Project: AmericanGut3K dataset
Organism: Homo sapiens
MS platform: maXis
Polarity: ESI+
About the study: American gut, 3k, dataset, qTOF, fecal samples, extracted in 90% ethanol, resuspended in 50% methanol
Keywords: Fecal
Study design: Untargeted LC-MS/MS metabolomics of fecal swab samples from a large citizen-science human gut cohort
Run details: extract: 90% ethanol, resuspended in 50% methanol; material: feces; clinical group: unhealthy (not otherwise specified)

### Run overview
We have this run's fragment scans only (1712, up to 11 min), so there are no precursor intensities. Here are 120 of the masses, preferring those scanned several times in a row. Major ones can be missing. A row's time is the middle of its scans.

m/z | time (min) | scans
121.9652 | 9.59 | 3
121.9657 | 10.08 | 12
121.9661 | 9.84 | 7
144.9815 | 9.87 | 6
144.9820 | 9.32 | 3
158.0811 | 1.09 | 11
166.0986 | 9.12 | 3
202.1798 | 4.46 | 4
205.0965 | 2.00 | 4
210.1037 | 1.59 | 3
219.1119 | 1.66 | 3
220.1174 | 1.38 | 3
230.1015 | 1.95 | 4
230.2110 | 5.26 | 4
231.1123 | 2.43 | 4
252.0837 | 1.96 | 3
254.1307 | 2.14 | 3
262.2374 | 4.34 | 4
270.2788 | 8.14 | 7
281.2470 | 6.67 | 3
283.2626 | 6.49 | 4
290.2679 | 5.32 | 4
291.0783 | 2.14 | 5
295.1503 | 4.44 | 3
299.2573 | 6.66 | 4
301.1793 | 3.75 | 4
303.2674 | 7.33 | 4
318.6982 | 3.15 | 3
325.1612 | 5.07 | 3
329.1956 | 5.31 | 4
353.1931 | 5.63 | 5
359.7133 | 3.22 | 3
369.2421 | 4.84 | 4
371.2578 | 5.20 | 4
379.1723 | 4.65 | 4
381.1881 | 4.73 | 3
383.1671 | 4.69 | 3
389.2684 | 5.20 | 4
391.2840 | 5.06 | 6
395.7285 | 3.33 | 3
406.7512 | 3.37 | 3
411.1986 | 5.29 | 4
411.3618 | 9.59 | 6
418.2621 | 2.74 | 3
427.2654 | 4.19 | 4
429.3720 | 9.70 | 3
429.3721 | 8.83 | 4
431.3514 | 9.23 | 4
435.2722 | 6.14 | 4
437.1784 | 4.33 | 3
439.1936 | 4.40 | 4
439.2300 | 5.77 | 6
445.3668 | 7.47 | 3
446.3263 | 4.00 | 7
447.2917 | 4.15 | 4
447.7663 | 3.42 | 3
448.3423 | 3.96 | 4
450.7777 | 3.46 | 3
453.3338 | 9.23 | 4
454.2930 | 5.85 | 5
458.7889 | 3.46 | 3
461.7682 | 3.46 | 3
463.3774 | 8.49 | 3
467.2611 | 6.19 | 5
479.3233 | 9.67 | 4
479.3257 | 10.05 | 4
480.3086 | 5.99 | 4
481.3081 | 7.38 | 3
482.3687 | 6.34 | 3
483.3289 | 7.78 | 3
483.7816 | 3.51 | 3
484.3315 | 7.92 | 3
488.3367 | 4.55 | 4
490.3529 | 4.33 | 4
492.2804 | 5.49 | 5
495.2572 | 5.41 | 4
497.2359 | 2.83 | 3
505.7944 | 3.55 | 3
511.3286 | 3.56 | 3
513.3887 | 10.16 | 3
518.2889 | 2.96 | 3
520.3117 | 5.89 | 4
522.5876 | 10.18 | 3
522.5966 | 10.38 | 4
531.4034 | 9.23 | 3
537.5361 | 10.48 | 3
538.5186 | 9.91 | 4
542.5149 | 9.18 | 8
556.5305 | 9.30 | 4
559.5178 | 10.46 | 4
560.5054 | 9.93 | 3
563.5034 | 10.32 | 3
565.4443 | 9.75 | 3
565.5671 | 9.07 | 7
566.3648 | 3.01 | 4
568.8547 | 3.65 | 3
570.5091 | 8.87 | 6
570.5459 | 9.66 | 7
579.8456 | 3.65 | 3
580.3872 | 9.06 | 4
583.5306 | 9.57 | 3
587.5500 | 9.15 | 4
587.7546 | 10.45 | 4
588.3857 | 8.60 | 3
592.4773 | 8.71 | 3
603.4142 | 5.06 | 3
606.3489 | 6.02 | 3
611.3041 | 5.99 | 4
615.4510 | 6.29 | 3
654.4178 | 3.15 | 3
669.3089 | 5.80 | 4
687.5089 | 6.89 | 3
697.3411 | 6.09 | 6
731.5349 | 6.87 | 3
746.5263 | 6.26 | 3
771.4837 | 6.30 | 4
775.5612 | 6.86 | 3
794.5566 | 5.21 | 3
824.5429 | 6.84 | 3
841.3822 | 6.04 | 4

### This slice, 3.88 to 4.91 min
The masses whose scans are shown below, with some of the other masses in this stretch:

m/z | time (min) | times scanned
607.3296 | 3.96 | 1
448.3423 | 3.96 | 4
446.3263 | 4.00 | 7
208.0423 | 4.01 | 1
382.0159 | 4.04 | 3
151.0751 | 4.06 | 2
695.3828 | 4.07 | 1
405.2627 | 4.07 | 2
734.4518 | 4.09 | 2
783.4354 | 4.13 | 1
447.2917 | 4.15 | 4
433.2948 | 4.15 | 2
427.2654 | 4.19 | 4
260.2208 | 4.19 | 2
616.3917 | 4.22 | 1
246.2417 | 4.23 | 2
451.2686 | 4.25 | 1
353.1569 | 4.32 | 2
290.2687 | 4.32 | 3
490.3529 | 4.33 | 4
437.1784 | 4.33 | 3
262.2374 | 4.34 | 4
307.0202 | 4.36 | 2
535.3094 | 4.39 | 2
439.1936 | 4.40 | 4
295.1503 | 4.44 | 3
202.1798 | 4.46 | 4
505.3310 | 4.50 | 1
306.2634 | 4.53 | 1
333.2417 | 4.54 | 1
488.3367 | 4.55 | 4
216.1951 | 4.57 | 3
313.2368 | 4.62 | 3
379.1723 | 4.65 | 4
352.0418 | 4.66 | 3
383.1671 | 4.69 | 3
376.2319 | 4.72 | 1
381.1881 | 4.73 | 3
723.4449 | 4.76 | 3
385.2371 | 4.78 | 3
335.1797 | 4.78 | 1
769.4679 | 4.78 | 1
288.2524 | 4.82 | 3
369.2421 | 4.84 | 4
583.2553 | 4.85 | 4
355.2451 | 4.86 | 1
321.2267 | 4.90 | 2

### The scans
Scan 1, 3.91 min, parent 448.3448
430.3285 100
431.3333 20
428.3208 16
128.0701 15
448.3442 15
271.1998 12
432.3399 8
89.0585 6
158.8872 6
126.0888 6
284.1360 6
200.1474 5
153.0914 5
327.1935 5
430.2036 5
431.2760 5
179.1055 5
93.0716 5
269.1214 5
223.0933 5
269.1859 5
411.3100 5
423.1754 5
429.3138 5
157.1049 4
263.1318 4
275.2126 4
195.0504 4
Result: Composition C27H46NO4+; not identified further. Confidence 0.98. Class: Steroids and steroid derivatives. This scan alone may not settle the call.
Assigned peaks: 128.0701 C6H10NO2+; 153.0914 C9H13O2+; 179.1055 C11H15O2+; 430.3285 C27H44NO3+ loss of H2O; 448.3442 precursor

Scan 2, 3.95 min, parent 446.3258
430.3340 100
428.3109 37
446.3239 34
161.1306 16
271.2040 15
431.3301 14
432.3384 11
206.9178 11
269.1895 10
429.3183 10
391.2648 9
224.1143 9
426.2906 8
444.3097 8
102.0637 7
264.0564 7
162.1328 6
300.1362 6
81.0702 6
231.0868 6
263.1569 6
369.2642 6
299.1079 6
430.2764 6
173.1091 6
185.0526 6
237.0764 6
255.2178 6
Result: Composition C27H44NO4+; not identified further. This scan alone may not settle the call.

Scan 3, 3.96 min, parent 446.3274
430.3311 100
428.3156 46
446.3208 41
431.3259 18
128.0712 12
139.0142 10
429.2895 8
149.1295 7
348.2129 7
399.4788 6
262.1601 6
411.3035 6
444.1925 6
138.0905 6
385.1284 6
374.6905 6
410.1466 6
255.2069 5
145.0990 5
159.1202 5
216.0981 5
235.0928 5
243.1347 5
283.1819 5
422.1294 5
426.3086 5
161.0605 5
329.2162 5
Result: Composition C27H44NO4+; not identified further.

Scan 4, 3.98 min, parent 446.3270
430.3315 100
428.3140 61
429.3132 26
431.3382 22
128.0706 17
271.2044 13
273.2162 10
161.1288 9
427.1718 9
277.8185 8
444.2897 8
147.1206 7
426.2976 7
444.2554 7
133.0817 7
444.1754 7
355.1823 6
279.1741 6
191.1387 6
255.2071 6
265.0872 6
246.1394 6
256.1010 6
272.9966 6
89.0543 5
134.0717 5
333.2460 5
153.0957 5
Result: Composition C27H44NO4+; not identified further. This scan alone may not settle the call.

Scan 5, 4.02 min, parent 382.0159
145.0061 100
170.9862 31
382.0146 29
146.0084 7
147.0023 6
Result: Likely 5'-Carboxy meloxicam, CN1C(C(=O)Nc2ncc(C(=O)O)s2)=C(O)c2ccccc2S1(=O)=O (C14H11N3O6S2, [M+H]+). Confidence 0.79. Class: Benzothiazines.
Structure candidates for C14H11N3O6S2 [M+H]+, most likely first: 79% 5'-Carboxy meloxicam, CN1C(C(=O)Nc2ncc(C(=O)O)s2)=C(O)c2ccccc2S1(=O)=O; 21% none of these
Assigned peaks: 145.0061 C4H5N2O2S+; 170.9862 C5H3N2O3S+; 382.0146 precursor

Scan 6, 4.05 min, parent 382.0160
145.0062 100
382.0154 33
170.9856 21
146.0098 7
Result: Likely 5'-Carboxy meloxicam, CN1C(C(=O)Nc2ncc(C(=O)O)s2)=C(O)c2ccccc2S1(=O)=O (C14H11N3O6S2, [M+H]+). Confidence 0.79. Class: Benzothiazines.
Structure candidates for C14H11N3O6S2 [M+H]+, most likely first: 79% 5'-Carboxy meloxicam, CN1C(C(=O)Nc2ncc(C(=O)O)s2)=C(O)c2ccccc2S1(=O)=O; 21% none of these
Assigned peaks: 145.0062 C4H5N2O2S+; 170.9856 C5H3N2O3S+; 382.0154 precursor

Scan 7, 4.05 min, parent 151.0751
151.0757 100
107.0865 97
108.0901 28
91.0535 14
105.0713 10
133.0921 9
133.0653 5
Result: Composition C9H11O2+; not identified further. This scan alone may not settle the call.

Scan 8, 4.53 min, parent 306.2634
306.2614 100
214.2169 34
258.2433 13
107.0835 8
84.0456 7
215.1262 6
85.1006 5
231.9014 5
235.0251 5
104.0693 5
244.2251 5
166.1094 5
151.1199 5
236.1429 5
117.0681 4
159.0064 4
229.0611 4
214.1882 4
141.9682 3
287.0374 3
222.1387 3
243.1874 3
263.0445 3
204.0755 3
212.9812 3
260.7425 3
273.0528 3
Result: Tentative composition C16H36NO4+. This ion alone may not settle the call.

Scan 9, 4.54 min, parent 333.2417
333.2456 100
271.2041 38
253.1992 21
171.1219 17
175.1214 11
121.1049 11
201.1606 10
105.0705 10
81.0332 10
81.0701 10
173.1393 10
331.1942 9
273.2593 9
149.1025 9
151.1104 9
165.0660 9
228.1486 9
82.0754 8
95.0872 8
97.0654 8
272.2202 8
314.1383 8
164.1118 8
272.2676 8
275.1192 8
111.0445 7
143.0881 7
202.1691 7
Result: By mass alone: 111.0445 C6H7O2+, 105.0705 C8H9+, 97.0654 C6H9O+, 81.0701 C6H9+.

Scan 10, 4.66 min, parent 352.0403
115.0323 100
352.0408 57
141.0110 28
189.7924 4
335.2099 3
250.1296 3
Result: Tentatively Meloxicam, Cc1cnc(NC(=O)C2=C(O)c3ccccc3S(=O)(=O)N2C)s1 (C14H13N3O4S2, [M+H]+). Confidence 0.53. Class: Benzothiazines. This scan alone may not settle the call.
Structure candidates for C14H13N3O4S2 [M+H]+, most likely first: 75% Meloxicam, Cc1cnc(NC(=O)C2=C(O)c3ccccc3S(=O)(=O)N2C)s1; 25% none of these
Assigned peaks: 115.0323 C4H7N2S+; 141.0110 C5H5N2OS+; 352.0408 precursor

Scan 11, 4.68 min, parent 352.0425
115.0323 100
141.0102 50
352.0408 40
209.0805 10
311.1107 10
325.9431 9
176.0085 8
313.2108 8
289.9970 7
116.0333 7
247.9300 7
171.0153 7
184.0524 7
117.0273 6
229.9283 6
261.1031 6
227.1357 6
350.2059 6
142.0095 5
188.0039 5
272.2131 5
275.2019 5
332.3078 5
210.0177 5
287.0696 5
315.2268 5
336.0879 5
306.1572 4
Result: Tentatively Meloxicam, Cc1cnc(NC(=O)C2=C(O)c3ccccc3S(=O)(=O)N2C)s1 (C14H13N3O4S2, [M+H]+). Confidence 0.57. Class: Benzothiazines.
Structure candidates for C14H13N3O4S2 [M+H]+, most likely first: 82% Meloxicam, Cc1cnc(NC(=O)C2=C(O)c3ccccc3S(=O)(=O)N2C)s1; 18% none of these
Assigned peaks: 115.0323 C4H7N2S+; 184.0524 C7H10N3OS+; 352.0408 precursor

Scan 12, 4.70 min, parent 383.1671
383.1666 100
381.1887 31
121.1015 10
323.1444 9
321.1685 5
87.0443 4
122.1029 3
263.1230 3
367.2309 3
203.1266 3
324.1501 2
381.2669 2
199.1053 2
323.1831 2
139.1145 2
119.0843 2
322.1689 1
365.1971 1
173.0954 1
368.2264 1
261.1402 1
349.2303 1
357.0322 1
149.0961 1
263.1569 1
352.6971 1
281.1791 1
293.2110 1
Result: Tentative composition C17H28NaO8+.

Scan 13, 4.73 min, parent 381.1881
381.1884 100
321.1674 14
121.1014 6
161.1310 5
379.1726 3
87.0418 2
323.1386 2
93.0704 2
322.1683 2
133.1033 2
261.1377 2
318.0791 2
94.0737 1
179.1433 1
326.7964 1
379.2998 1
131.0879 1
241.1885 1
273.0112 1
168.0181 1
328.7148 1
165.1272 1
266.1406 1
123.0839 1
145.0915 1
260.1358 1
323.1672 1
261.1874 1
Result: Tentative composition C18H30NaO7+. Confidence 0.81.
Assigned peaks: 93.0704 C7H9+; 121.1014 C9H13+; 165.1272 C11H17O+; 179.1433 C12H19O+; 321.1674 C16H26NaO5+ loss of C2H4O2; 381.1884 precursor

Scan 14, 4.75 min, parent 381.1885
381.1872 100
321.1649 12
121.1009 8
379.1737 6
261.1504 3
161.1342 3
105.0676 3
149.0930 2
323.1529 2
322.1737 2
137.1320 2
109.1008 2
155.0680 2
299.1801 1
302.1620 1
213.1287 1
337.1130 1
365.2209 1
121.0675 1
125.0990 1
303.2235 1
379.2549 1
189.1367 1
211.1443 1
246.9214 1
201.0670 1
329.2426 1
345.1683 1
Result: Tentative composition C18H30NaO7+. Confidence 0.84.
Assigned peaks: 109.1008 C8H13+; 121.1009 C9H13+; 137.1320 C10H17+; 149.0930 C8H14NaO+; 155.0680 C6H12NaO3+; 321.1649 C16H26NaO5+ loss of C2H4O2; 381.1872 precursor

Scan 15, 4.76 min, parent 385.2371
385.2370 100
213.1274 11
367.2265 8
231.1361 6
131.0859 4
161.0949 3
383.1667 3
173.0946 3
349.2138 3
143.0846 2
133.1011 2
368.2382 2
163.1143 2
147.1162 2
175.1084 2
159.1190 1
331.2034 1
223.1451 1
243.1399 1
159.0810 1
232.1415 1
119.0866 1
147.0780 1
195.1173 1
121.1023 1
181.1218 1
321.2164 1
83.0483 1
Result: Ion C24H33O4+, likely [M+H]+ of C24H32O4; structure open. Confidence 0.84.
Structure candidates for C24H32O4 [M+H]+, most likely first: 26% CC12CCC(=O)C=C1C=CC1C2CCC2(C)C1C1CCC1C2(O)CCC(=O)O; 22% CC(CCC(=O)O)C1CCC2C3C=CC4=CC(=O)CCC4(C)C3CC(=O)C12C; 4% CCC1CC2=CC(=O)CCC2(C)C2C3OC3C3(C)C(CCC34CCC(=O)O4)C12; 4% CC12CCC(=O)C=C1C1CC1C1C2CCC2(C)C1C1CC1C2(O)CCC(=O)O; 44% none of these
Assigned peaks: 83.0483 C5H7O+; 131.0859 C10H11+; 133.1011 C10H13+; 143.0846 C11H11+; 147.1162 C11H15+; 159.0810 C11H11O+; 161.0949 C11H13O+; 181.1218 C11H17O2+; 195.1173 C15H15+; 213.1274 C15H17O+; 331.2034 C24H27O+ loss of 3 H2O; 349.2138 C24H29O2+ loss of 2 H2O; 367.2265 C24H31O3+ loss of H2O; 385.2370 precursor

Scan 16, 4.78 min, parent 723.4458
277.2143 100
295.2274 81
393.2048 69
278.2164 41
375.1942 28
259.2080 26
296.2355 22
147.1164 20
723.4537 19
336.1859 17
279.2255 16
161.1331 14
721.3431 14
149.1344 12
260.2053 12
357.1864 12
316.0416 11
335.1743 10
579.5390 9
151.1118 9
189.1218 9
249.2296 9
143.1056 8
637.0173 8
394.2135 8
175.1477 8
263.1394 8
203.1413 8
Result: By mass alone: 161.1331 C12H17+, 151.1118 C10H15O+, 147.1164 C11H15+.

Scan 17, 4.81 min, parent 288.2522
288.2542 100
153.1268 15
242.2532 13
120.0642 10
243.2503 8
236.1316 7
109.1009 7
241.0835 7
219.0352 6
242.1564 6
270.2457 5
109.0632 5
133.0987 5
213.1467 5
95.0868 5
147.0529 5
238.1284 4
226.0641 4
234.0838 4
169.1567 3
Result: Tentative composition C16H34NO3+.

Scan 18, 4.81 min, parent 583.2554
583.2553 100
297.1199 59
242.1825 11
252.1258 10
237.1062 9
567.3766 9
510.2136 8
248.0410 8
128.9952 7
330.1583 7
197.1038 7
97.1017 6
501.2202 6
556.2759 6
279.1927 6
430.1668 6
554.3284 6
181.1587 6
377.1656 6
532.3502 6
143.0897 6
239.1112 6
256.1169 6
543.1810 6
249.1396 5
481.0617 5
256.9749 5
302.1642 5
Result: Tentative composition C33H35N4O6+. Confidence 0.87.
Assigned peaks: 97.1017 C7H13+; 181.1587 C12H21O+; 197.1038 C8H13N4O2+; 237.1062 C8H17N2O6+; 248.0410 C11H8N2O5+•; 249.1396 C17H17N2+; 252.1258 C16H16N2O+•; 256.1169 C12H18NO5+; 297.1199 C12H17N4O5+; 302.1642 C20H20N3+; 330.1583 C21H20N3O+; 377.1656 C26H21N2O+; 510.2136 C31H30N2O5+•; 583.2553 precursor

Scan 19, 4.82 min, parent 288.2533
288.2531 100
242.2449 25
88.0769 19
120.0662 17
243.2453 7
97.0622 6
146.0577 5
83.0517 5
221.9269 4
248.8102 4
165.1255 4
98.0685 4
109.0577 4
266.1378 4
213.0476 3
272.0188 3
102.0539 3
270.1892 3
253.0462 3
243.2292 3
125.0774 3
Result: Ion C16H34NO3+, likely [M+H]+ of C16H33NO3; structure open.

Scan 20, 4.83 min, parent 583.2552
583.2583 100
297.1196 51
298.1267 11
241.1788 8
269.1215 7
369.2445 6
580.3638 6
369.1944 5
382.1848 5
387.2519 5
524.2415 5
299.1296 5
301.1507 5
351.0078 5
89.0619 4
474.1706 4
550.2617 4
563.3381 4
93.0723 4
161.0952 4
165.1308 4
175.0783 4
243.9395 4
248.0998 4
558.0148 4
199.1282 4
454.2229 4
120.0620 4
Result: Tentative composition C33H35N4O6+. Confidence 0.63.
Assigned peaks: 161.0952 C11H13O+; 241.1788 C14H25O3+; 297.1196 C12H17N4O5+; 301.1507 C12H21N4O5+; 369.1944 C25H25N2O+; 369.2445 C27H31N+•; 387.2519 C25H31N4+; 474.1706 C31H24NO4+; 583.2583 precursor

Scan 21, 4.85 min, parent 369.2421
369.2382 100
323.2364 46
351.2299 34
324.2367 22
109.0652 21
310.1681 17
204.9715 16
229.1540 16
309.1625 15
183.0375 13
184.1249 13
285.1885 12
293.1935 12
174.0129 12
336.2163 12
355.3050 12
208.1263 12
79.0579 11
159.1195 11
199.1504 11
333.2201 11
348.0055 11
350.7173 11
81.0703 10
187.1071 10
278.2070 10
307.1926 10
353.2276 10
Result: Neutral losses: H2O to 351.2299, 2 H2O to 333.2201, CH2O2 to 323.2364, C3H9N to 310.1681. By mass alone: 109.0652 C7H9O+, 81.0703 C6H9+.

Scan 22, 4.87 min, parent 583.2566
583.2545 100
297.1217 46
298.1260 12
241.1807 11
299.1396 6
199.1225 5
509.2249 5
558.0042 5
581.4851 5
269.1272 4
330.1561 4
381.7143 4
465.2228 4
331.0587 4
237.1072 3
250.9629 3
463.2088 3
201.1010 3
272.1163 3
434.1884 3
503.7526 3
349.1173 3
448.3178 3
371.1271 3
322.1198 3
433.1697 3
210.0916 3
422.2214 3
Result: Ion C33H35N4O6+, likely [M+H]+ of C33H34N4O6; structure open. Confidence 0.72.
Assigned peaks: 199.1225 C13H15N2+; 201.1010 C12H13N2O+; 210.0916 C14H12NO+; 237.1072 C8H17N2O6+; 241.1807 C14H25O3+; 269.1272 C16H17N2O2+; 272.1163 C18H14N3+; 297.1217 C17H17N2O3+; 299.1396 C17H19N2O3+; 331.0587 C20H11O5+; 349.1173 C20H17N2O4+; 371.1271 C24H19O4+; 422.2214 C28H28N3O+; 433.1697 C32H21N2+; 434.1884 C28H24N3O2+; 463.2088 C28H31O6+; 583.2545 precursor

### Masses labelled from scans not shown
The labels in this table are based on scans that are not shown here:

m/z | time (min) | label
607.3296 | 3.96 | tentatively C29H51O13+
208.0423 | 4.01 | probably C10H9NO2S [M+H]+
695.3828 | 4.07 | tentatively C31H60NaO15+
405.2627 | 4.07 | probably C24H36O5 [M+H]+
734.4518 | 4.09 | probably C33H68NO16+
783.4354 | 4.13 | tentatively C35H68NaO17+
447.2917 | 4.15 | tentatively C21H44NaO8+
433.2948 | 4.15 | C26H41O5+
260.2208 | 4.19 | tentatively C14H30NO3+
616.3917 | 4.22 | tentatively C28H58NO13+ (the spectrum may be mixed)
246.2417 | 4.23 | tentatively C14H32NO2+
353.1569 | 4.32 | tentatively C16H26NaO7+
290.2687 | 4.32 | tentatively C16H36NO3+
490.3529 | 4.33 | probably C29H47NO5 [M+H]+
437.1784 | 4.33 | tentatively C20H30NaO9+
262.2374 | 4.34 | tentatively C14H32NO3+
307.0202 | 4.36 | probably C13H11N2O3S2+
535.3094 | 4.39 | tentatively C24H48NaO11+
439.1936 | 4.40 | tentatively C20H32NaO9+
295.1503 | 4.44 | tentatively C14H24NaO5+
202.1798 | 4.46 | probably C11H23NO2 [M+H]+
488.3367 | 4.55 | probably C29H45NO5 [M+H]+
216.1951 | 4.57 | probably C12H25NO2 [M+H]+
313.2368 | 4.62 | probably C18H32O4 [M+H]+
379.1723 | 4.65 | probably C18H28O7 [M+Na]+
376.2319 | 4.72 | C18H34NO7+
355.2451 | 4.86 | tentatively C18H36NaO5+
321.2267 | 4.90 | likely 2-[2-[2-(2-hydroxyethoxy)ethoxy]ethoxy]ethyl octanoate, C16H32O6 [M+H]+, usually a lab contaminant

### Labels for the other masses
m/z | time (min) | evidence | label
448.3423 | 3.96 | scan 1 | probably C27H46NO4+
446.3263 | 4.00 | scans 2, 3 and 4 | probably C27H44NO4+
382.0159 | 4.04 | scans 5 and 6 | likely 5'-Carboxy meloxicam, C14H11N3O6S2 [M+H]+
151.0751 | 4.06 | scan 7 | probably C9H11O2+
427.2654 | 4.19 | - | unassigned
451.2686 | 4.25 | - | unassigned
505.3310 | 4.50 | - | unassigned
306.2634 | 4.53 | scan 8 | tentatively C16H36NO4+
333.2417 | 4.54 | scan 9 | unassigned
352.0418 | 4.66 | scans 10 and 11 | tentatively Meloxicam, C14H13N3O4S2 [M+H]+
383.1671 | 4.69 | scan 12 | tentatively C17H28NaO8+
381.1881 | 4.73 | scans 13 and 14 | tentatively C18H30NaO7+
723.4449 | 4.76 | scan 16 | unassigned
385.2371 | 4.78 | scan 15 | probably C24H32O4 [M+H]+
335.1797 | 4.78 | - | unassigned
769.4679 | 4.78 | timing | probably [2M+H]+ of the molecule that gives 385.2371 (C24H32O4)
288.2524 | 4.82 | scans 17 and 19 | probably C16H33NO3 [M+H]+
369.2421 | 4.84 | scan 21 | unassigned
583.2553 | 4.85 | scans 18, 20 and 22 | probably C33H34N4O6 [M+H]+

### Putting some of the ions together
- At 4.78 min, 2 masses probably come from one molecule, C24H32O4: 385.2371 [M+H]+ and 769.4679 [2M+H]+.